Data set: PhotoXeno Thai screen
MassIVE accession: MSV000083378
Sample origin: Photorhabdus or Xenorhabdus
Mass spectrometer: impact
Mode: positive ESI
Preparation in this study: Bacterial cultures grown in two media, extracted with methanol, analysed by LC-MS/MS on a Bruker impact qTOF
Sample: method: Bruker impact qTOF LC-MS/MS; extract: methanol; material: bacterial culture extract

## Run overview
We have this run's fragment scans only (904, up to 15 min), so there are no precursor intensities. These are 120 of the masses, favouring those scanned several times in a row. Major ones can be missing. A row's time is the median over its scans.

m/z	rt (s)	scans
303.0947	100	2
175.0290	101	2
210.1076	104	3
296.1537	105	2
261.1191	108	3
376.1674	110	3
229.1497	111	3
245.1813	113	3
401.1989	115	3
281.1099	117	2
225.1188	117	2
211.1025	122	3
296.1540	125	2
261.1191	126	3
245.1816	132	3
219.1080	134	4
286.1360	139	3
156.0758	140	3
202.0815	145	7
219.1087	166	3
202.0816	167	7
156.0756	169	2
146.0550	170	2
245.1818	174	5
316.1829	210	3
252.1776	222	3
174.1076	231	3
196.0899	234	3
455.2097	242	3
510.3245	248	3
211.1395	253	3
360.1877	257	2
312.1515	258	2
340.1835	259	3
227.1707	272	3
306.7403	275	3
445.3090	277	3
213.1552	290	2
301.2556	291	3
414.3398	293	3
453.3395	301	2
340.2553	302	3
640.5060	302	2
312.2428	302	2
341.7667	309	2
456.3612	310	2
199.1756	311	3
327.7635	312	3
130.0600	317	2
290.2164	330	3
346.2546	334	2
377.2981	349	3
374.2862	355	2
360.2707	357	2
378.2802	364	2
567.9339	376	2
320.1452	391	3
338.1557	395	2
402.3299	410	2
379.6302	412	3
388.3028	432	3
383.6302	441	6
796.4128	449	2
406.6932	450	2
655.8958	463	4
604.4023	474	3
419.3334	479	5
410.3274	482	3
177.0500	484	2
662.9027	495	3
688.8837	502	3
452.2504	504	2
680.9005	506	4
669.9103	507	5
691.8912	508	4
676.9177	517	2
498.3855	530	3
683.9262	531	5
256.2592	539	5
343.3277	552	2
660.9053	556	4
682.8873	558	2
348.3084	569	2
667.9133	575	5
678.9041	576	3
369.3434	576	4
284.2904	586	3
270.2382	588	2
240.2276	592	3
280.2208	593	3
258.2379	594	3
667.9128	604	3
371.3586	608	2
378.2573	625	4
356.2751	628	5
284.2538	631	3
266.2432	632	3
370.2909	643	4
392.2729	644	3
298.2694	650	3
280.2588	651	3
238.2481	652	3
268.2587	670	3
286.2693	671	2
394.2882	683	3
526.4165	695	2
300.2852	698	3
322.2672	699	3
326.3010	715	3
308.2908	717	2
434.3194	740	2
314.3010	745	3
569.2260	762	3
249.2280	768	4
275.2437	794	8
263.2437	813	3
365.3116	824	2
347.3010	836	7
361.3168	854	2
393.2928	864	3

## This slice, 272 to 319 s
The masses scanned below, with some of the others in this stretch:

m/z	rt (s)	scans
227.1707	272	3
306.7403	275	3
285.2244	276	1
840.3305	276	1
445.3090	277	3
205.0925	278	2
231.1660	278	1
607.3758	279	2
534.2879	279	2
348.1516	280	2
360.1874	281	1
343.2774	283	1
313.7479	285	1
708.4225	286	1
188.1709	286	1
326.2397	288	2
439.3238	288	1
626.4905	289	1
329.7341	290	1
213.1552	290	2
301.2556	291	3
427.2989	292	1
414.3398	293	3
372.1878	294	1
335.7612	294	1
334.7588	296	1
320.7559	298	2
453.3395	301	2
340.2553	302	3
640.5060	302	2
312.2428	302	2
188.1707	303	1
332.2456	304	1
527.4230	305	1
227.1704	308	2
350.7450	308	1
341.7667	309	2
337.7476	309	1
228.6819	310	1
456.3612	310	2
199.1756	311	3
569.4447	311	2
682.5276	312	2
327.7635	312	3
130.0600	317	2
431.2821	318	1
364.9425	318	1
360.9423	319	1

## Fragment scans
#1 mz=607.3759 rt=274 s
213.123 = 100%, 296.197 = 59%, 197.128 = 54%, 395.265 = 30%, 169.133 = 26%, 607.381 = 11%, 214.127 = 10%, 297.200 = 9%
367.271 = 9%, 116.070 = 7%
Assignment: [M+H]+ of C30H50N6O7; a weak lead is CC(C)C(NC(=O)C1CCCN1)C(=O)NC(C(=O)NC(C(=O)N1CCCC1C(=O)N1CCCC1C(=O)O)C(C)C)C(C)C or something close to it. (p = 0.65).
Annotated peaks:
607.381 precursor
213.123 C10H17N2O3+
197.128 C10H17N2O2+
169.133 C9H17N2O+
116.070 C5H10NO2+

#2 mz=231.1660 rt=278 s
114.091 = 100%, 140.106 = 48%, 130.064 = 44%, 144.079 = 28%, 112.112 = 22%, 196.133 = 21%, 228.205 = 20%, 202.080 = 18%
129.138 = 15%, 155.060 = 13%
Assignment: Low-mass fragments fit 129.138 C7H17N2+, 112.112 C7H14N+.

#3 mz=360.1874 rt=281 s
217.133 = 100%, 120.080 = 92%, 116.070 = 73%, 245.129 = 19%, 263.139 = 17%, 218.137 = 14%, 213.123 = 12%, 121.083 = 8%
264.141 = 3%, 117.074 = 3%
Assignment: [M+H]+ of C19H25N3O4; a weak lead is Pro-Phe-Pro, O=C(NC(Cc1ccccc1)C(=O)N1CCCC1C(=O)O)C1CCCN1 or something close to it. (p = 0.52).
Structure candidates for C19H25N3O4 [M+H]+, most likely first:
0.48 Pro-Phe-Pro, O=C(NC(Cc1ccccc1)C(=O)N1CCCC1C(=O)O)C1CCCN1
0.08 Phe-Pro-Pro, NC(Cc1ccccc1)C(=O)N1CCCC1C(=O)N1CCCC1C(=O)O
0.44 other
Annotated peaks:
263.139 C14H19N2O3+ (loss of C5H7NO)
245.129 C14H17N2O2+ (loss of C5H9NO2)
217.133 C13H17N2O+ (loss of C6H9NO3)
213.123 C10H17N2O3+ (loss of C9H9NO)
120.080 C8H10N+
116.070 C5H10NO2+

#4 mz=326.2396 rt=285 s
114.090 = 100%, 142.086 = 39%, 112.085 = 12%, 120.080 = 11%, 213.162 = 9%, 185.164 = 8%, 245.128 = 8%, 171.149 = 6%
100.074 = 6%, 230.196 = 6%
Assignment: Tentative formulas, best first: C17H32N3O3+ 0.10.

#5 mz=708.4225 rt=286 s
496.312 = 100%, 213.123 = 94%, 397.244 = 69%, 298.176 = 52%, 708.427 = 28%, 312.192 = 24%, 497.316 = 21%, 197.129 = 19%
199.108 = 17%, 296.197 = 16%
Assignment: Likely CC(C)C(NC(=O)C(NC(=O)C1CCCN1C(=O)C(N)C(C)O)C(C)C)C(=O)NC(C(=O)N1CCCC1C(=O)N1CCCC1C(=O)O)C(C)C or a close isomer (C34H57N7O9, [M+H]+). (p = 0.78).
Annotated peaks:
708.427 precursor
213.123 C10H17N2O3+
199.108 C9H15N2O3+
197.129 C10H17N2O2+

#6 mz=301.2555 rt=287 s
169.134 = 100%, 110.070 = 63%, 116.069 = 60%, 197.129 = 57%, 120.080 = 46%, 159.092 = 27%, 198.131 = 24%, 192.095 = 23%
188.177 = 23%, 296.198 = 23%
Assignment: Low-mass fragments fit 116.069 C5H10NO2+.

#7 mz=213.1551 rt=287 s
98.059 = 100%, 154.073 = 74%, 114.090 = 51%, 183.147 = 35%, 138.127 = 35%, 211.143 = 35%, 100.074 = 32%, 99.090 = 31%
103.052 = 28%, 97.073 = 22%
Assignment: No annotation.

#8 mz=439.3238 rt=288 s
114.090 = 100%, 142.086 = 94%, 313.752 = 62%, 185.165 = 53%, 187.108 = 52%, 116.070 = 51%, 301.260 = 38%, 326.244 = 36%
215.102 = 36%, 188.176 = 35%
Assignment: Low-mass fragments fit 116.070 C5H10NO2+.

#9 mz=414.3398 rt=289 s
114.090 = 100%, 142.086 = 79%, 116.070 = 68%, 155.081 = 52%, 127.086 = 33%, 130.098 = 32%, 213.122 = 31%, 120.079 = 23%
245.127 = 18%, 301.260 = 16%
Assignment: Low-mass fragments fit 116.070 C5H10NO2+.

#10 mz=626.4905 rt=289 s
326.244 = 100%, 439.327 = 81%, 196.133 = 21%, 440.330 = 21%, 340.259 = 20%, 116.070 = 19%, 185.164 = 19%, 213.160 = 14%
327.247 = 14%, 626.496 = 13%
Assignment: Ion C32H64N7O5+, likely [M+H]+ of C32H63N7O5; structure open. (p = 0.73).
Annotated peaks:
626.496 precursor
439.327 C23H43N4O4+ (loss of C9H21N3O)
213.160 C11H21N2O2+
196.133 C11H18NO2+
185.164 C10H21N2O+
116.070 C5H10NO2+

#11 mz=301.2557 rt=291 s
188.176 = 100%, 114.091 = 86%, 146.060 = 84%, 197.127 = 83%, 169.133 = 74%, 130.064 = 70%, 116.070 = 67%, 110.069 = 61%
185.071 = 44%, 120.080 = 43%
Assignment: Low-mass fragments fit 116.070 C5H10NO2+.

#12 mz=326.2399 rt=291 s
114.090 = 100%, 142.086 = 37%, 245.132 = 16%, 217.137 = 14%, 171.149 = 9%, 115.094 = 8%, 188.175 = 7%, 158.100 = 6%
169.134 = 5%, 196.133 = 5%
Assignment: Tentative formulas, best first: C17H32N3O3+ 0.10.

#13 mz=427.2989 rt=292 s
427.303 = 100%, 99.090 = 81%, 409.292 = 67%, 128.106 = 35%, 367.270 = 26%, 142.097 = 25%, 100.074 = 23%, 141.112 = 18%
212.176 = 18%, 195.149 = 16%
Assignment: Likely leupeptin, CC(=O)NC(CC(C)C)C(=O)NC(CC(C)C)C(=O)NC(C=O)CCCNC(=N)N or a close isomer (C20H38N6O4, [M+H]+). (p = 0.79).
Structure candidates for C20H38N6O4 [M+H]+, most likely first:
0.24 leupeptin, CC(=O)NC(CC(C)C)C(=O)NC(CC(C)C)C(=O)NC(C=O)CCCNC(=N)N
0.03 Acetyl-leucyl-isoleucyl-argininal, CCC(C)C(NC(=O)C(CC(C)C)NC(C)=O)C(=O)NC(C=O)CCCNC(=N)N
0.73 other
Annotated peaks:
427.303 precursor
409.292 C20H37N6O3+ (loss of H2O)
367.270 C19H35N4O3+ (loss of CH4N2O)
195.149 C11H19N2O+
142.097 C6H12N3O+
141.112 C6H13N4+
128.106 C7H14NO+
100.074 C5H10NO+
99.090 C5H11N2+

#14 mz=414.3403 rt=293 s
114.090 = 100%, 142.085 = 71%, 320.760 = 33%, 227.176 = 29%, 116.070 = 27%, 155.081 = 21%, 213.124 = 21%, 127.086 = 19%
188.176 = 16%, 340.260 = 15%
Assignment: Low-mass fragments fit 116.070 C5H10NO2+.

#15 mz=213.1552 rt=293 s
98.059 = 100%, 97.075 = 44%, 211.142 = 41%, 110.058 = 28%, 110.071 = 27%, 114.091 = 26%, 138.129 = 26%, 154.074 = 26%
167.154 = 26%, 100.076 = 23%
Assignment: No confident match or formula.

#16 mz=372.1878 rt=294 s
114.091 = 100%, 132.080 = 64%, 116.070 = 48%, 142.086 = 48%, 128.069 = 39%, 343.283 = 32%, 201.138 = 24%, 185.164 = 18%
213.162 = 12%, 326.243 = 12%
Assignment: Ion C20H26N3O4+, likely [M+H]+ of C20H25N3O4; structure open. A better scan would help confirm this. (p = 0.88).
Annotated peaks:
213.162 C16H21+ (loss of C4H5N3O4)
201.138 C13H17N2+ (loss of C7H9NO4)
185.164 C10H21N2O+ (loss of C10H5NO3)
142.086 C7H12NO2+
132.080 C9H10N+
128.069 C6H10NO2+
116.070 C5H10NO2+
114.091 C6H12NO+

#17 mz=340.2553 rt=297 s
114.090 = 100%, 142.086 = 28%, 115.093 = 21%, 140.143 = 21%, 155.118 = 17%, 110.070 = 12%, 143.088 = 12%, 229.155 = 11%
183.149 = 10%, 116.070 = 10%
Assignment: Low-mass fragments fit 140.143 C9H18N+, 116.070 C5H10NO2+.

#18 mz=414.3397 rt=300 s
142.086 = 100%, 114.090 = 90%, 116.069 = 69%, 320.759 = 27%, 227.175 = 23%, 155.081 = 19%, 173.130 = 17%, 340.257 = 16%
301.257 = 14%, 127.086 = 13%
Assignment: Low-mass fragments fit 116.069 C5H10NO2+.

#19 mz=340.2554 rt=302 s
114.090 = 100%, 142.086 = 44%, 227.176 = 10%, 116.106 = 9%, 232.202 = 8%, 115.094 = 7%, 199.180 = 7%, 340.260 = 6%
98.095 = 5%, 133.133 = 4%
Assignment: Tentative formulas, best first: C18H34N3O3+ 0.19.

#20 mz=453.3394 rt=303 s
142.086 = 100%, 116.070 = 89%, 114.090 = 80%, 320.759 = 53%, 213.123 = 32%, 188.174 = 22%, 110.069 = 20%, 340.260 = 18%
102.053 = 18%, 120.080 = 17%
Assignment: Low-mass fragments fit 116.070 C5H10NO2+, 102.053 C4H8NO2+.

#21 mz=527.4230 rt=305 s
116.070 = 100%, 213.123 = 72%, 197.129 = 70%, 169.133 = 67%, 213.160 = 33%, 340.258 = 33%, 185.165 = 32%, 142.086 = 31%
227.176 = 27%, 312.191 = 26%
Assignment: Low-mass fragments fit 116.070 C5H10NO2+.

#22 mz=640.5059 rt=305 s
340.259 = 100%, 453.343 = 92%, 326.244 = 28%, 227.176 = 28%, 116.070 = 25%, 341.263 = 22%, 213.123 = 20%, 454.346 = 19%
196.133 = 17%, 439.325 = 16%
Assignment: Ion C33H66N7O5+, likely [M+H]+ of C33H65N7O5; structure open. (p = 0.96).
Annotated peaks:
453.343 C24H45N4O4+ (loss of C9H21N3O)
439.325 C23H43N4O4+
213.123 C10H17N2O3+
196.133 C11H18NO2+
116.070 C5H10NO2+

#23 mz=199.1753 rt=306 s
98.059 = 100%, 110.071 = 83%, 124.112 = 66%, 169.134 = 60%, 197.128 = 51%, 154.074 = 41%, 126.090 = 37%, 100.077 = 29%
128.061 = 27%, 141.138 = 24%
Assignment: Unassigned.

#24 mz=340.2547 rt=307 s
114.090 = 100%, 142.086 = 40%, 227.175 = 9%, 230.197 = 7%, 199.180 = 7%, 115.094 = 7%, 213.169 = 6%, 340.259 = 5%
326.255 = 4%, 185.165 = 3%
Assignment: Tentative formulas, best first: C18H34N3O3+ 0.09.

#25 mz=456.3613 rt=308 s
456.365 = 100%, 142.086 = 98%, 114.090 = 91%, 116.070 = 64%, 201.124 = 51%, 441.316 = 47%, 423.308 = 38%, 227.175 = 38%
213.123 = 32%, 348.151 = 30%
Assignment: Low-mass fragments fit 116.070 C5H10NO2+.

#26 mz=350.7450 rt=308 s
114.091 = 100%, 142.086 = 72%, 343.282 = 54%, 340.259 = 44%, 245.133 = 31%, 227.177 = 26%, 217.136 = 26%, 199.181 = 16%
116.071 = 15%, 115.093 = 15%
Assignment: Low-mass fragments fit 116.071 C5H10NO2+.

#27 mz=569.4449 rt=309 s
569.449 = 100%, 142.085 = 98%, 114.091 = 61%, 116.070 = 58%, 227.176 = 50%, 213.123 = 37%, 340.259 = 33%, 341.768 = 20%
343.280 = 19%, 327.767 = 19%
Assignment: Low-mass fragments fit 116.070 C5H10NO2+.

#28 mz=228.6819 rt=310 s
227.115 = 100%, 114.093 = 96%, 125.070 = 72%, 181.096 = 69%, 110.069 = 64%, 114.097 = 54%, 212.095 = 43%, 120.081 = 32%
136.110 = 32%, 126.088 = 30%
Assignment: No annotation.

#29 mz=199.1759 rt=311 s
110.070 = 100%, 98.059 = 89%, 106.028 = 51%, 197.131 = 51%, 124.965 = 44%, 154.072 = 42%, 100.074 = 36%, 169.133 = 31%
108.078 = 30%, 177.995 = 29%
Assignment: No annotation.

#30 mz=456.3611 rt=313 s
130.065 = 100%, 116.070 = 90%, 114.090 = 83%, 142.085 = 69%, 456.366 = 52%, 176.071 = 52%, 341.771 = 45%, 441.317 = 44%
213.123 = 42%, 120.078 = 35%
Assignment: Low-mass fragments fit 116.070 C5H10NO2+.

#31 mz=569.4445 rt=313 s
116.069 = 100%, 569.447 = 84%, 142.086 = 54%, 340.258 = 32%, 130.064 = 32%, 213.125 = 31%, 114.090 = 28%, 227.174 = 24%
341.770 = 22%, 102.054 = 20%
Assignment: Low-mass fragments fit 116.069 C5H10NO2+, 102.054 C4H8NO2+.

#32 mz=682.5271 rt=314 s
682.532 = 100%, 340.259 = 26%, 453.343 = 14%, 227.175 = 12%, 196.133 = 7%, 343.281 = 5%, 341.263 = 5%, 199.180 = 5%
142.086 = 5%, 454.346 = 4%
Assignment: Ion C34H68N9O5+, likely [M+H]+ of C34H67N9O5; structure open. (p = 0.96).
Annotated peaks:
682.532 precursor
227.175 C12H23N2O2+
199.180 C11H23N2O+
196.133 C11H18NO2+
142.086 C7H12NO2+

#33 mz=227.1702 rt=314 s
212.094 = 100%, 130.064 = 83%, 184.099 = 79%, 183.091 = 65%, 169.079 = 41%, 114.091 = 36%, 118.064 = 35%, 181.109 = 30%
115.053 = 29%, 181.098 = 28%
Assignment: Unassigned.

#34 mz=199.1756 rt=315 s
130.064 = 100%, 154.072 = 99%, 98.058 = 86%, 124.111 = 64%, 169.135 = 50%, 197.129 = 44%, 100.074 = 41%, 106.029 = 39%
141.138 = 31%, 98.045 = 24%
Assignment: No confident match or formula.

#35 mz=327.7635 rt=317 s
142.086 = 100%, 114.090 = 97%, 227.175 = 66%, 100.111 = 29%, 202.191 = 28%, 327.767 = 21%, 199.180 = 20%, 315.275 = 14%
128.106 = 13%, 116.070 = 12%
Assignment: Low-mass fragments fit 116.070 C5H10NO2+, 100.111 C6H14N+.

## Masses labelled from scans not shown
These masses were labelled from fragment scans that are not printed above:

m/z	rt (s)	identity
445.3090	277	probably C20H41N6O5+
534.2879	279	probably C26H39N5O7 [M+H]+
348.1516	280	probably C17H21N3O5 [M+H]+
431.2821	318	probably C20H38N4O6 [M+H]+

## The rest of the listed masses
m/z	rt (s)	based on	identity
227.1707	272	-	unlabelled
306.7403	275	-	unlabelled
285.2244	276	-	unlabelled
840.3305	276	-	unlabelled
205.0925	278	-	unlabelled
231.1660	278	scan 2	unlabelled
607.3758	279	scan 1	tentatively CC(C)C(NC(=O)C1CCCN1)C(=O)NC(C(=O)NC(C(=O)N1CCCC1C(=O)N1CCCC1C(=O)O)C(C)C)C(C)C or an isomer, C30H50N6O7 [M+H]+
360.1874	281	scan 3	tentatively Pro-Phe-Pro or an isomer, C19H25N3O4 [M+H]+
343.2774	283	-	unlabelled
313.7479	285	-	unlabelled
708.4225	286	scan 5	likely CC(C)C(NC(=O)C(NC(=O)C1CCCN1C(=O)C(N)C(C)O)C(C)C)C(=O)NC(C(=O)N1CCCC1C(=O)N1CCCC1C(=O)O)C(C)C or an isomer, C34H57N7O9 [M+H]+
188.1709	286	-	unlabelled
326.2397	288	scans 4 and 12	unlabelled
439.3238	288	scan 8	unlabelled
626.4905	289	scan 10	probably C32H63N7O5 [M+H]+
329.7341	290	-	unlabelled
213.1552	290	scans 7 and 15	unlabelled
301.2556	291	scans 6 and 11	unlabelled
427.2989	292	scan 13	likely leupeptin or an isomer, C20H38N6O4 [M+H]+
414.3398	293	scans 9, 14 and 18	unlabelled
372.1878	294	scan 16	probably C20H25N3O4 [M+H]+
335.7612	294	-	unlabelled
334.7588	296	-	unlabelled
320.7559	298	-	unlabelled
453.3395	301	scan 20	unlabelled
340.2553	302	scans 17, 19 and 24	unlabelled
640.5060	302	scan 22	probably C33H65N7O5 [M+H]+
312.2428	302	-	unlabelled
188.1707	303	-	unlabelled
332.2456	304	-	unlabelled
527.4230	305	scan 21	unlabelled
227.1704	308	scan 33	unlabelled
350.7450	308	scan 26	unlabelled
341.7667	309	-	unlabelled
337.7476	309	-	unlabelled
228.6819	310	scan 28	unlabelled
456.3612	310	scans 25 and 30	unlabelled
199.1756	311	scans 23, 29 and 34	unlabelled
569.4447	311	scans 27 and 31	unlabelled
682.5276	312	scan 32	probably C34H67N9O5 [M+H]+
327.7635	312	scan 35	unlabelled
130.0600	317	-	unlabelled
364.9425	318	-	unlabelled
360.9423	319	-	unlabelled